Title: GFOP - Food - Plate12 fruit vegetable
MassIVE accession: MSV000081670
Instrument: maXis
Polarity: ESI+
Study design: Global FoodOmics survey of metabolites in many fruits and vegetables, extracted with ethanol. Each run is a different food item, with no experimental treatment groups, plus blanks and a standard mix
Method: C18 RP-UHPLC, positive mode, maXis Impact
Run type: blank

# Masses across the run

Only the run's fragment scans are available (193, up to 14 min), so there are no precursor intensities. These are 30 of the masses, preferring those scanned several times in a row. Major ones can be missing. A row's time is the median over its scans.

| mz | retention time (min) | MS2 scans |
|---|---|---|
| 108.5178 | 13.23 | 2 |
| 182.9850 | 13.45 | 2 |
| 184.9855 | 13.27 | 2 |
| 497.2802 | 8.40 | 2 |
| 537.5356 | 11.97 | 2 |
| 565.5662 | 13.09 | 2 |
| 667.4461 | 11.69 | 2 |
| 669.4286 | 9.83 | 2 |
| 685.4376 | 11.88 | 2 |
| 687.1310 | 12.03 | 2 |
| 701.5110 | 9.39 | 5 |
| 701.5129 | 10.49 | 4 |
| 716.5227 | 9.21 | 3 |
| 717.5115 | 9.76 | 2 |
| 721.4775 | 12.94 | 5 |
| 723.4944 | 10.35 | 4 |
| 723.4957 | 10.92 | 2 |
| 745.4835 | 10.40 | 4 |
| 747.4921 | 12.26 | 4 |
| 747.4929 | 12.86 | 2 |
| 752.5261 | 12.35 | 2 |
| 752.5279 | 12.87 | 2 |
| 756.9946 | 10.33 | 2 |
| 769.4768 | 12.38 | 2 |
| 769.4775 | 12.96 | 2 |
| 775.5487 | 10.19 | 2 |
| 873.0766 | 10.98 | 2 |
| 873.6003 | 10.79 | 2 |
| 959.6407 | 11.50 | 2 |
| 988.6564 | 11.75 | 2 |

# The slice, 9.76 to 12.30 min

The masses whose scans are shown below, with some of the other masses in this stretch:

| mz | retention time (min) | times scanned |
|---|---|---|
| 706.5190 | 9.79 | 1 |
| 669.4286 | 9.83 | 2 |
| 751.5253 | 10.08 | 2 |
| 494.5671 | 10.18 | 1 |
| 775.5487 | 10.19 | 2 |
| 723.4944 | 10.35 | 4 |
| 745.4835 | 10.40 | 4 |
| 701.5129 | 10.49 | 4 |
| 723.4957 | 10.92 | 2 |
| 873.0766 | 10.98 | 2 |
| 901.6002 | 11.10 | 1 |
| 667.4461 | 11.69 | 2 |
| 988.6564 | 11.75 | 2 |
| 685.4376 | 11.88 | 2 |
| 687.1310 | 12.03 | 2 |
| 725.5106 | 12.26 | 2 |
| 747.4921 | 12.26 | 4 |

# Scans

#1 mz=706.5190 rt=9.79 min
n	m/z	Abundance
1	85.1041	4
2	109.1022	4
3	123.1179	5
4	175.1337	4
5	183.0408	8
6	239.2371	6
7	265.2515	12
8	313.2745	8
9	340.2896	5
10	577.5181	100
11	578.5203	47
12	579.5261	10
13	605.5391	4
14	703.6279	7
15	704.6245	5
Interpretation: Ranked ion formulas (unconfirmed): C41H73NO6P+, score 0.13.

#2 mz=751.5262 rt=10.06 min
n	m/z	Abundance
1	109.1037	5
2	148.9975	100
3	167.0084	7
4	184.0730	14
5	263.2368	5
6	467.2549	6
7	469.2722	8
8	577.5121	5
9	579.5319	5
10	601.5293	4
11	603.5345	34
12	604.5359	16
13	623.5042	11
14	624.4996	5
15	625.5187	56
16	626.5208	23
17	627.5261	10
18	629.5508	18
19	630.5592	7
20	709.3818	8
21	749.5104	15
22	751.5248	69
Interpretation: Ion C41H77NaO8P+, likely [M+Na]+ of C41H77O8P; structure open. Estimated probability 0.96.
Peak formulas, by exact mass: 148.9975 C2H7NaO4P+; 167.0084 C2H9NaO5P+; 263.2368 C18H31O+; 467.2549 C23H41NaO6P+; 469.2722 C25H42O6P+; 601.5293 C36H74O4P+; 629.5508 C39H74NaO4+; 751.5248 precursor

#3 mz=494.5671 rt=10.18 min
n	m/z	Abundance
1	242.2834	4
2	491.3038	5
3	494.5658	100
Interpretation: Best ion formula, uncertain: C34H72N+.

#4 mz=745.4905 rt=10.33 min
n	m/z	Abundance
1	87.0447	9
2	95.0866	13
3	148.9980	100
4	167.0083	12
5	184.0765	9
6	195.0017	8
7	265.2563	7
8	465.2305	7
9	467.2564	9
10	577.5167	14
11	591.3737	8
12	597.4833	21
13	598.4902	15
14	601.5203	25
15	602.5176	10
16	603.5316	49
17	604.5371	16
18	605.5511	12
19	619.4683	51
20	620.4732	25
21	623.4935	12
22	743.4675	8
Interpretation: Small ions: 95.0866 C7H11+, 87.0447 C4H7O2+.

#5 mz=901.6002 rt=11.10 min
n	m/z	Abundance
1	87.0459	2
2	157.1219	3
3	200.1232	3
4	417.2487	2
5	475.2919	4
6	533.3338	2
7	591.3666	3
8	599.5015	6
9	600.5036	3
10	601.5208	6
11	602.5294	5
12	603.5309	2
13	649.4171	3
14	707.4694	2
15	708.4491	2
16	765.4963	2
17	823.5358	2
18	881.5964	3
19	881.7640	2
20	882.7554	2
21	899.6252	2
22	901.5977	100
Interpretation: Mass differences fit HF to 881.5964.

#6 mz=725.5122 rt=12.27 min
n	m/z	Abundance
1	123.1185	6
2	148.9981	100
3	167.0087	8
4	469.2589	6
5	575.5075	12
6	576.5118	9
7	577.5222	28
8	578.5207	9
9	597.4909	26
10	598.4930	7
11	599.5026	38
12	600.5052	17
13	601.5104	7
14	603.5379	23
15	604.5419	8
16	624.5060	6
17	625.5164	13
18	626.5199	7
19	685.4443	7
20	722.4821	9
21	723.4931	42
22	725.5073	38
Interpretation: Ion C39H75NaO8P+, likely [M+Na]+ of C39H75O8P; structure open. Estimated probability 0.96. Class: Glycerophospholipids.
Peak formulas, by exact mass: 148.9981 C2H7NaO4P+; 167.0087 C2H9NaO5P+; 577.5222 C37H69O4+; 599.5026 C37H68NaO4+; 725.5073 precursor

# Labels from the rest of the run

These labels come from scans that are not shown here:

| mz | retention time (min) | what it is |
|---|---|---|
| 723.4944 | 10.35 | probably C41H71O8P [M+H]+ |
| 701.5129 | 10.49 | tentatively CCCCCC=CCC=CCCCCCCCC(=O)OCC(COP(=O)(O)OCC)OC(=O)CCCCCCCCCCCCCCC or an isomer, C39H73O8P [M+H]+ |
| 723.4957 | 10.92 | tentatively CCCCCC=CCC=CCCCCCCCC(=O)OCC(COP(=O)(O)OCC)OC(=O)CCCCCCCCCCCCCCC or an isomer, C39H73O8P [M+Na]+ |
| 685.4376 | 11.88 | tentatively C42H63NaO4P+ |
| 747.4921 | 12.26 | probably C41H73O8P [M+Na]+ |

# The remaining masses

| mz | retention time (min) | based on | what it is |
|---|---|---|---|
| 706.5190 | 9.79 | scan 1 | unknown |
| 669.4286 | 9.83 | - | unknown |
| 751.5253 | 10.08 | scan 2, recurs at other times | probably C41H77O8P [M+Na]+ (perhaps background, or a peak's tail) |
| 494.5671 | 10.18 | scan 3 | tentatively C34H72N+ |
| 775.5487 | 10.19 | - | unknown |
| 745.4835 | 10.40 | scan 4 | unknown |
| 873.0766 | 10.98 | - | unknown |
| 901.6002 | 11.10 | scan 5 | unknown |
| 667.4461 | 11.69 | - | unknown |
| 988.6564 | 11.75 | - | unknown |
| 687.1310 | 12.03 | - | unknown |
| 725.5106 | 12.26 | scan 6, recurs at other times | probably C39H75O8P [M+Na]+ (perhaps background, or a peak's tail) |